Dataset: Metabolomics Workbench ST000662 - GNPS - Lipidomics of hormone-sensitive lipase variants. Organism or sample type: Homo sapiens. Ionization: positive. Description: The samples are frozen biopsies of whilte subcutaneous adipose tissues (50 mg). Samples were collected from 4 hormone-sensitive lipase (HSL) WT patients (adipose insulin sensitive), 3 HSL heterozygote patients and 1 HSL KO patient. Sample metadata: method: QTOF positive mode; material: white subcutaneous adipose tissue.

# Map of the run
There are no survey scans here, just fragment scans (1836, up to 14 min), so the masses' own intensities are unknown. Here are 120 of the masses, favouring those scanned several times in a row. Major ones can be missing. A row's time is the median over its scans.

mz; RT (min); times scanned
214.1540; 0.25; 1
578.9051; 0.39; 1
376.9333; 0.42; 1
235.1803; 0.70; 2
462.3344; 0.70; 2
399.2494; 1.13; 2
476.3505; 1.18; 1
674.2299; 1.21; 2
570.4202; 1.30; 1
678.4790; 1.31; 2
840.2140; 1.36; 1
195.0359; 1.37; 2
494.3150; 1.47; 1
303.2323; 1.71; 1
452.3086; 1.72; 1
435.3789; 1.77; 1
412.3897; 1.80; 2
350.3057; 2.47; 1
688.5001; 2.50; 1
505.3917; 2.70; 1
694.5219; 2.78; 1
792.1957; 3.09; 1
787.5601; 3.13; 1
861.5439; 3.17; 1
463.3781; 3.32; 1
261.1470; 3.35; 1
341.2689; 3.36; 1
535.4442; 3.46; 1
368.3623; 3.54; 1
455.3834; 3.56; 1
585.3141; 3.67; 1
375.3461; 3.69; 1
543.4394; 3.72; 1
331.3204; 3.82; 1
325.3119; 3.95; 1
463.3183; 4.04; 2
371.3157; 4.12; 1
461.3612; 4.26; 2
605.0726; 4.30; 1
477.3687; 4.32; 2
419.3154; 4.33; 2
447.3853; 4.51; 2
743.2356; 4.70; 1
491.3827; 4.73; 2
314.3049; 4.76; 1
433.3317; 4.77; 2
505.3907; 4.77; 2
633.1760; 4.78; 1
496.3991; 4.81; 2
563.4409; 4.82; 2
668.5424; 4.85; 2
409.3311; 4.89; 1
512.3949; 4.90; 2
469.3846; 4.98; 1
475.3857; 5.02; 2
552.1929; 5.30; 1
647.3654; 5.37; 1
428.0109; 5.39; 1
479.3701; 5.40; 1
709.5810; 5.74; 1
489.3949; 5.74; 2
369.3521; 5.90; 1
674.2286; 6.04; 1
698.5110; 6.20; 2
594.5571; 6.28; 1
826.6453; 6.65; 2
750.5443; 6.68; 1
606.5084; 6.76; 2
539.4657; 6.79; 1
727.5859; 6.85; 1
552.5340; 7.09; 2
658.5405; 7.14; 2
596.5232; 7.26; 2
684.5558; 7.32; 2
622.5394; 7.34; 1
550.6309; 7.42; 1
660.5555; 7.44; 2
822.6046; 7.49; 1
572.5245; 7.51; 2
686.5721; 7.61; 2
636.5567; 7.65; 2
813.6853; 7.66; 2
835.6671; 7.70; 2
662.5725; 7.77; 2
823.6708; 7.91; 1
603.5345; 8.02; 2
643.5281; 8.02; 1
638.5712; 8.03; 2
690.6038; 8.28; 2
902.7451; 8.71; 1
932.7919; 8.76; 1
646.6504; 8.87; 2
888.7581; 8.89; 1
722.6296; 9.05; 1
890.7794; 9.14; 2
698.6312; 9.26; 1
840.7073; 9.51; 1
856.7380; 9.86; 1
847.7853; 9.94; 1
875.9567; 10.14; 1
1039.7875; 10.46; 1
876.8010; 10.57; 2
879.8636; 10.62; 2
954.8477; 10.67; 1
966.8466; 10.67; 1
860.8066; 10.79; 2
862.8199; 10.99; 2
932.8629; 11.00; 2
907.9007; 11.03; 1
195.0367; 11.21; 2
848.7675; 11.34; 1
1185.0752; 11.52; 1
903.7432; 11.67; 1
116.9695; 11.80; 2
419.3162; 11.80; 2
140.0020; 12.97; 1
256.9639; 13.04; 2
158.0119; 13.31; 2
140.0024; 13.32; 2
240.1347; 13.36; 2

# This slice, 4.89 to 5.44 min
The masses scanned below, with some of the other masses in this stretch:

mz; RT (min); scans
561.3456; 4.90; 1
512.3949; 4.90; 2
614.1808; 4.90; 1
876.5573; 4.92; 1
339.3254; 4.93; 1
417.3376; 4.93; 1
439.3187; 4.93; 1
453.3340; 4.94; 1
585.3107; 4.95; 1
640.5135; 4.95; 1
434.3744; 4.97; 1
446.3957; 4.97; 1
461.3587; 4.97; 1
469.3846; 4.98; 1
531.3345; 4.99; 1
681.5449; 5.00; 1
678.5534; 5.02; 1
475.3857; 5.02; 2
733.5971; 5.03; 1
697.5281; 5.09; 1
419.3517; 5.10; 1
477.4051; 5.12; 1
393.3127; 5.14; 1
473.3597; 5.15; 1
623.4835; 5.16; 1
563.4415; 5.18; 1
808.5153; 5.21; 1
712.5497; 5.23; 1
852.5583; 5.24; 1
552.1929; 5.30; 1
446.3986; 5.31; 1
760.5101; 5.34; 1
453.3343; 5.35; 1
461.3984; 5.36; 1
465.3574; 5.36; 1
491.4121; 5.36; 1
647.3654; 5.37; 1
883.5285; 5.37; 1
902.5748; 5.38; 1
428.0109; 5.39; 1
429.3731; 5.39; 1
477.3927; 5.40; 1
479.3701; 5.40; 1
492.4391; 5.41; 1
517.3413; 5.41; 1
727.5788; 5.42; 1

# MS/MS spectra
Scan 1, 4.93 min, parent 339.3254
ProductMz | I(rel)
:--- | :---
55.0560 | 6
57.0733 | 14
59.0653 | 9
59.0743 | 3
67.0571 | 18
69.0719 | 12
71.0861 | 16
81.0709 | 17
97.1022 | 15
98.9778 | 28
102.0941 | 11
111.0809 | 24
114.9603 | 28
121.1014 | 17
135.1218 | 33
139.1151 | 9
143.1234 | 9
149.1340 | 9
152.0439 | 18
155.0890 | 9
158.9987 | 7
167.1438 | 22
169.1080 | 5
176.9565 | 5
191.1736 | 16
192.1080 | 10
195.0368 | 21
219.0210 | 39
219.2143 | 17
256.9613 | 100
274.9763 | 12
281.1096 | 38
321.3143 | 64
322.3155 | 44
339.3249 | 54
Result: Ion formula probably C22H43O2+.

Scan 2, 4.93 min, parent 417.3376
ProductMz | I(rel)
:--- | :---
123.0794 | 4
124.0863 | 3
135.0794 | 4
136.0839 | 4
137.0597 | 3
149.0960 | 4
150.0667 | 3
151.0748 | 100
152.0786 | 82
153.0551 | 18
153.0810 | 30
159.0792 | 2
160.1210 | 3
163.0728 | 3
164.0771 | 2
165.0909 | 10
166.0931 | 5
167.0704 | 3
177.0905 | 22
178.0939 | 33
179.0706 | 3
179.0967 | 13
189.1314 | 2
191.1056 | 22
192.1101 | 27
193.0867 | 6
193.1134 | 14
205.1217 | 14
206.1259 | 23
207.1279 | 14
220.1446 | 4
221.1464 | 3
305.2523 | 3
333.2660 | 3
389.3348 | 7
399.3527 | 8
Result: Ion formula probably C27H45O3+. This scan alone may not settle the call.

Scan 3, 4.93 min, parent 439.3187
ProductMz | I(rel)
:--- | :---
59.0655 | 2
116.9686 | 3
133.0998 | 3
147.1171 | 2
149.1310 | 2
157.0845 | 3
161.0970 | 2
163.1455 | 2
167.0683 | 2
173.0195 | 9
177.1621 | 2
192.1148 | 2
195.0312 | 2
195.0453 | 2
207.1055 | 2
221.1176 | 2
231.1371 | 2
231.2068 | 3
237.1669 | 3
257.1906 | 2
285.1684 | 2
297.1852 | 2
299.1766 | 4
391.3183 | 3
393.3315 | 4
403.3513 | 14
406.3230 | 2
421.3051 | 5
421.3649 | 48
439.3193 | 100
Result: Ion formula probably C27H44NaO3+. Another ion of the same compound would help confirm this.

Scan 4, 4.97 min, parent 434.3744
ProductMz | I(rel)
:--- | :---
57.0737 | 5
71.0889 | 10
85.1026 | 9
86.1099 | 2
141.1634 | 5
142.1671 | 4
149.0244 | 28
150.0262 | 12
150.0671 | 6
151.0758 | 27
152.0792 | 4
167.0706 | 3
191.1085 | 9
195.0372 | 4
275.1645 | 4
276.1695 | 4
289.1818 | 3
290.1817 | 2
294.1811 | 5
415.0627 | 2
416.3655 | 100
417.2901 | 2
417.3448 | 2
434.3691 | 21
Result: Neutral losses: H2O to 416.3655. Candidate ion formulas, none certain: C26H48N3O2+, score 0.85. Top candidate: [M+H]+ of C26H47N3O2. Assuming C26H48N3O2+: assigned ions: 416.3655 C26H46N3O+, 151.0758 C9H11O2+, 150.0671 C7H8N3O+, 141.1634 C10H21+. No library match.

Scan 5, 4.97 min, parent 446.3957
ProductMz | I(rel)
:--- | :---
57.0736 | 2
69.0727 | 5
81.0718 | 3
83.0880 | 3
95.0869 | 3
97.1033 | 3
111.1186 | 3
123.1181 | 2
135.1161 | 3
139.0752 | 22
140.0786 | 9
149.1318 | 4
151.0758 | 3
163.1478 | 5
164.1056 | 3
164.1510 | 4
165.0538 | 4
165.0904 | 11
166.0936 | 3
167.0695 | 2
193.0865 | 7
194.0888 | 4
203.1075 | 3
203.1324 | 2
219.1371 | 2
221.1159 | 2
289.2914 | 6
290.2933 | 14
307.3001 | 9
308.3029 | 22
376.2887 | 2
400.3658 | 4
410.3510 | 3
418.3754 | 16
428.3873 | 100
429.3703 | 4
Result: Neutral losses: H2O to 428.3873. Candidate ion formulas, none certain: C24H52N3O4+, score 0.14. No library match.

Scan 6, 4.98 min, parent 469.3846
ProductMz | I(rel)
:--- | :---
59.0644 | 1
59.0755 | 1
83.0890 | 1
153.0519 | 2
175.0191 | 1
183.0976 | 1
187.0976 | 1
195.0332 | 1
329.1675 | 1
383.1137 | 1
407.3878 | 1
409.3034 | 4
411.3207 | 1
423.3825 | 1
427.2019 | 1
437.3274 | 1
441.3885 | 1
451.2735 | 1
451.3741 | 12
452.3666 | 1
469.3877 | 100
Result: Neutral losses: H2O to 451.3741. No formula scored well. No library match.

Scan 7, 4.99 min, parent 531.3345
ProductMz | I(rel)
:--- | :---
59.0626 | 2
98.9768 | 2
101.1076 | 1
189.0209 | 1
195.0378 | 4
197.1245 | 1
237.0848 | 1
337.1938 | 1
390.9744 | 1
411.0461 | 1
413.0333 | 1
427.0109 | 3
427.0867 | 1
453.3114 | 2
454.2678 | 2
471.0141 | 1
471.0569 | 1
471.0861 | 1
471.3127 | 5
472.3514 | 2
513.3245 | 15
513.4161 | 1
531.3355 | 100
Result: Neutral losses: H2O to 513.3245, C2H4O2 to 471.3127. No formula scored well. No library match.

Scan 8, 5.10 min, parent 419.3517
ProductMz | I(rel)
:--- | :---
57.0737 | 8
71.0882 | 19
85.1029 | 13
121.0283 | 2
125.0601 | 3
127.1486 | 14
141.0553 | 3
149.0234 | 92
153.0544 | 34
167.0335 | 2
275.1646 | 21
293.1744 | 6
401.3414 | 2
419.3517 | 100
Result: Ion formula probably C27H47O3+. The call may need more than this one scan.

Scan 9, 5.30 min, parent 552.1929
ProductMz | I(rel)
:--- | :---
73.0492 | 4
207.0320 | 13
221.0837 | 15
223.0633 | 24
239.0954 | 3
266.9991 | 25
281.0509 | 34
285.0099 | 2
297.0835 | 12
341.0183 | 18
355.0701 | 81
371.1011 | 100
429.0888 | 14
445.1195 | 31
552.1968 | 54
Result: No formula scored well. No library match. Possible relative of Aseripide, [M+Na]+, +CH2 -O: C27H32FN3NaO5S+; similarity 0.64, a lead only.

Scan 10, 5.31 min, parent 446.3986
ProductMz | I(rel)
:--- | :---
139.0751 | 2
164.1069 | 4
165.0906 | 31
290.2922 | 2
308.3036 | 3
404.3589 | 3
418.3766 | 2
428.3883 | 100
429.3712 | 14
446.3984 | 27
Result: Ion formula probably C29H52NO2+. This scan alone may not settle the call. Confidence 0.71.
Assigned peaks: 446.3984 = C29H52NO2+ precursor | 428.3883 = C29H50NO+ | 165.0906 = C10H13O2+ | 164.1069 = C10H14NO+

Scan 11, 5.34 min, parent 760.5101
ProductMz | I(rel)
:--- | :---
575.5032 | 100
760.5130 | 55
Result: Ion formula probably C40H75NO10P+. Confidence 0.87. Likely class: Glycerophospholipids.
Assigned peaks: 760.5130 = C40H75NO10P+ precursor | 575.5032 = C37H67O4+

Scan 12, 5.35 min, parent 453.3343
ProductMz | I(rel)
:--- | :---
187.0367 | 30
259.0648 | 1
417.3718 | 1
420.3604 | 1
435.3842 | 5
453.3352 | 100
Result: C28H46NaO3+; most likely C28H46O3 as [M+Na]+. No structure assigned. Another ion of the same compound would help confirm this. Confidence 0.71.
Assigned peaks: 453.3352 = C28H46NaO3+ precursor | 187.0367 = C9H8NaO3+

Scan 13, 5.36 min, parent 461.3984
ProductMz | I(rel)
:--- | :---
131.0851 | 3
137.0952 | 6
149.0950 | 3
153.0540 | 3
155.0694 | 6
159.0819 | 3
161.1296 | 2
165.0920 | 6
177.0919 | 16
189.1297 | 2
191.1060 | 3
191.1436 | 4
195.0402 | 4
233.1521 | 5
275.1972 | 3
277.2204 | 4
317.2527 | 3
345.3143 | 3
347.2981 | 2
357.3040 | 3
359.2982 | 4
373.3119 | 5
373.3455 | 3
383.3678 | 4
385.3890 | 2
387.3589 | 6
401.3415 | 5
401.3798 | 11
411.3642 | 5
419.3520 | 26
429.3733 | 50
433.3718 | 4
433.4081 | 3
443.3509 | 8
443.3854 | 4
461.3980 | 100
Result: C30H53O3+; most likely C30H52O3 as [M+H]+. No structure assigned. Confidence 0.89.
Chance of each structure for C30H52O3 [M+H]+: COC12OC(C)(CCCC(C)CCCC(C)CCCC(C)C)CCC1=C(C)C(=O)C(C)=C2C: 23% | COCc1c(C)c(C)c(O)c2c1OC(C)(CCCC(C)CCCC(C)CCCC(C)C)CC2: 11% | COCc1c(C)c2c(c(C)c1O)CCC(C)(CCCC(C)CCCC(C)CCCC(C)C)O2: 6% | COC1Cc2c(C)c(O)c(C)c(C)c2OC1(C)CCCC(C)CCCC(C)CCCC(C)C: 6% | COC(C)(CCCC(C)CCCC(C)CCCC(C)C)CCC1=C(C)C(=O)C(C)=C(C)C1=O: 6% | other: 48%
Assigned peaks: 461.3980 = C30H53O3+ precursor | 429.3733 = C29H49O2+ | 419.3520 = C27H47O3+ | 411.3642 = C29H47O+ | 401.3798 = C28H49O+ | 401.3415 = C27H45O2+ | 383.3678 = C28H47+ | 373.3455 = C26H45O+ | 373.3119 = C25H41O2+ | 345.3143 = C24H41O+ | 191.1436 = C13H19O+ | 191.1060 = C12H15O2+ | 177.0919 = C11H13O2+ | 165.0920 = C10H13O2+ | 153.0540 = C8H9O3+ | 131.0851 = C10H11+

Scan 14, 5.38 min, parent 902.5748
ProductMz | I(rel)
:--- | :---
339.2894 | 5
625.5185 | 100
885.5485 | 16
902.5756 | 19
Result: C47H85NO13P+; most likely C47H81O13P as [M+NH4]+. No structure assigned. Confidence 1.00.
Assigned peaks: 902.5756 = C47H85NO13P+ precursor | 885.5485 = C47H82O13P+ | 339.2894 = C21H39O3+

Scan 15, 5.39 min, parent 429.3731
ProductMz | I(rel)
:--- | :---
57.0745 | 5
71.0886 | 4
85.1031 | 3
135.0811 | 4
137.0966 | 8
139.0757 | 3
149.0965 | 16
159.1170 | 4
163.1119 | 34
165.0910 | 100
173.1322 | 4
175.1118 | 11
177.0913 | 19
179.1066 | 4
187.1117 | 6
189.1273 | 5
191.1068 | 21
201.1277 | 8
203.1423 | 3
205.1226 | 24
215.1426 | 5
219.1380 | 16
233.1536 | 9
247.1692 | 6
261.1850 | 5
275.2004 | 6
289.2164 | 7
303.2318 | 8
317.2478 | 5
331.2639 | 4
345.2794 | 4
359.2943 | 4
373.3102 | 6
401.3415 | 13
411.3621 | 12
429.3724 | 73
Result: Composition C29H49O2+; not identified further. Confidence 0.99. Likely class: Prenol lipids.
Assigned peaks: 429.3724 = C29H49O2+ precursor | 411.3621 = C29H47O+ | 401.3415 = C27H45O2+ | 373.3102 = C25H41O2+ | 345.2794 = C23H37O2+ | 317.2478 = C21H33O2+ | 303.2318 = C20H31O2+ | 289.2164 = C19H29O2+ | 275.2004 = C18H27O2+ | 261.1850 = C17H25O2+ | 247.1692 = C16H23O2+ | 233.1536 = C15H21O2+ | 219.1380 = C14H19O2+ | 215.1426 = C15H19O+ | 205.1226 = C13H17O2+ | 201.1277 = C14H17O+ | 191.1068 = C12H15O2+ | 189.1273 = C13H17O+ | 187.1117 = C13H15O+ | 177.0913 = C11H13O2+ | 175.1118 = C12H15O+ | 165.0910 = C10H13O2+ | 163.1119 = C11H15O+ | 149.0965 = C10H13O+ | 137.0966 = C9H13O+

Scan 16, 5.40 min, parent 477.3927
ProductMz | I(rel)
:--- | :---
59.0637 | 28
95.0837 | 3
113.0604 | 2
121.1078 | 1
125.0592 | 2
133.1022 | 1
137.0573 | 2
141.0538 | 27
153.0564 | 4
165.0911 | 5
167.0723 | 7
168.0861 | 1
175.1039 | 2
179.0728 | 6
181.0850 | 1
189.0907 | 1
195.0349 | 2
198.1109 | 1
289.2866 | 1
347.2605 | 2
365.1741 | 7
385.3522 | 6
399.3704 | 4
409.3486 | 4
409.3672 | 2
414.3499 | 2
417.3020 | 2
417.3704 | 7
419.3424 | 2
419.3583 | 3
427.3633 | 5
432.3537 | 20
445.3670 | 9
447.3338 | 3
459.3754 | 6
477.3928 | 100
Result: Neutral losses: CH4O to 445.3670. Low-mass fragments fit 113.0604 C6H9O2+. No formula scored well. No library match.

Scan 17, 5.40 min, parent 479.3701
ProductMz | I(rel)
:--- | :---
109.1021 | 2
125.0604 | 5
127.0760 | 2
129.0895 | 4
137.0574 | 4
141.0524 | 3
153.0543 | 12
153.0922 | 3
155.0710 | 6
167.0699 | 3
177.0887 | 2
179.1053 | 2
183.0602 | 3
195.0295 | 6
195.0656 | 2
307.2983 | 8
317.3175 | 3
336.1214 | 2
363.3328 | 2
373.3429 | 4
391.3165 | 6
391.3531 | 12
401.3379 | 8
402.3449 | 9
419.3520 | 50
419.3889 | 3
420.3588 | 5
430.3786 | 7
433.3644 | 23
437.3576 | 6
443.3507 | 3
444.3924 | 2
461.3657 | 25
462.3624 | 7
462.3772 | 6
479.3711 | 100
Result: Neutral losses: CH2O2 to 433.3644. Low-mass fragments fit 155.0710 C8H11O3+, 153.0922 C9H13O2+, 125.0604 C7H9O2+. No formula scored well. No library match.

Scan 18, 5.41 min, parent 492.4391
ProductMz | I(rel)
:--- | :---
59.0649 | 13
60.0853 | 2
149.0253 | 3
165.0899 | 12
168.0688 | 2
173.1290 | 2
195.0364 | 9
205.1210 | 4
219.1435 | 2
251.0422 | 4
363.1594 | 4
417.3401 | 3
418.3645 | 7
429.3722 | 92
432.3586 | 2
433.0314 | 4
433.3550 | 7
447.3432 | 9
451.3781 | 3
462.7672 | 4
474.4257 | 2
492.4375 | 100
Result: Candidate ion formulas, none certain: C31H58NO3+, score 0.20. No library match.

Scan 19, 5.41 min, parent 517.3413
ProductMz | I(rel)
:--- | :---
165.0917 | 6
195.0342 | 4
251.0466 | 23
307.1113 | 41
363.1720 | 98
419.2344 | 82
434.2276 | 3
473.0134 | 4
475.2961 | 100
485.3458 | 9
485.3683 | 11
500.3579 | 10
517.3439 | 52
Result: Ion formula probably C31H50O4P+. Confidence 0.59.
Chance of each structure for C31H49O4P [M+H]+: CC(C)OP(=O)(Oc1ccc(C(C)(C)C)cc1C(C)(C)C)Oc1ccc(C(C)(C)C)cc1C(C)(C)C (in silico): 12% | other: 88%
Assigned peaks: 517.3439 = C31H50O4P+ precursor | 475.2961 = C28H44O4P+ | 419.2344 = C24H36O4P+ | 363.1720 = C20H28O4P+ | 307.1113 = C16H20O4P+ | 251.0466 = C12H12O4P+

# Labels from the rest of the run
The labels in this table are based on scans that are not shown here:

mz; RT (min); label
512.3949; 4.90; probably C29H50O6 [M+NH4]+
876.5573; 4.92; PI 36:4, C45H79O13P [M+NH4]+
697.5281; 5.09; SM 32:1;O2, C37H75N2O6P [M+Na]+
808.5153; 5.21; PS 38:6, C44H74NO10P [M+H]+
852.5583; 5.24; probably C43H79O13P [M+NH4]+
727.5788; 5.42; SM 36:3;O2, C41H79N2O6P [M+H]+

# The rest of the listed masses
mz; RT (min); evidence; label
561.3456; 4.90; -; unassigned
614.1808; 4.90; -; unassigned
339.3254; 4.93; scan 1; tentatively C22H43O2+
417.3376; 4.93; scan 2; tentatively C27H45O3+
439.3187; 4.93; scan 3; tentatively C27H44NaO3+
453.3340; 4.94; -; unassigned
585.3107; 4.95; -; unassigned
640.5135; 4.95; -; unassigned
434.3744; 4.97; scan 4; unassigned
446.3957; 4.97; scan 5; unassigned
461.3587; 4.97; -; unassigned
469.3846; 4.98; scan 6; unassigned
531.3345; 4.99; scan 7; unassigned
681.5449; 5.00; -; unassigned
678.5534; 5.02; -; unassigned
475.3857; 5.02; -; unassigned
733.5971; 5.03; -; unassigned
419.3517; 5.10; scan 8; tentatively C27H47O3+
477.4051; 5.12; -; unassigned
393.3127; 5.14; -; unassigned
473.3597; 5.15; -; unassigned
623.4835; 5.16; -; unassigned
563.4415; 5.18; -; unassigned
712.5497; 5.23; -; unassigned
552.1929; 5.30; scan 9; unassigned
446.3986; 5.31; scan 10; tentatively C29H52NO2+
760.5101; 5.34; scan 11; tentatively C40H75NO10P+
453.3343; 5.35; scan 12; probably C28H46O3 [M+Na]+
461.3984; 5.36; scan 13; probably C30H52O3 [M+H]+
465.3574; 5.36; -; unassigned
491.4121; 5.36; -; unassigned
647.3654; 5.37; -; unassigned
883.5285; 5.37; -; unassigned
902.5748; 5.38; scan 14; probably C47H81O13P [M+NH4]+
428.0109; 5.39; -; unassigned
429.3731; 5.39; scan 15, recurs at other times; C29H49O2+ (perhaps background, or a peak's tail)
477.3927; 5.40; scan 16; unassigned
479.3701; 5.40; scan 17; unassigned
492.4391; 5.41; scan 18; unassigned
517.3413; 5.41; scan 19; tentatively C31H50O4P+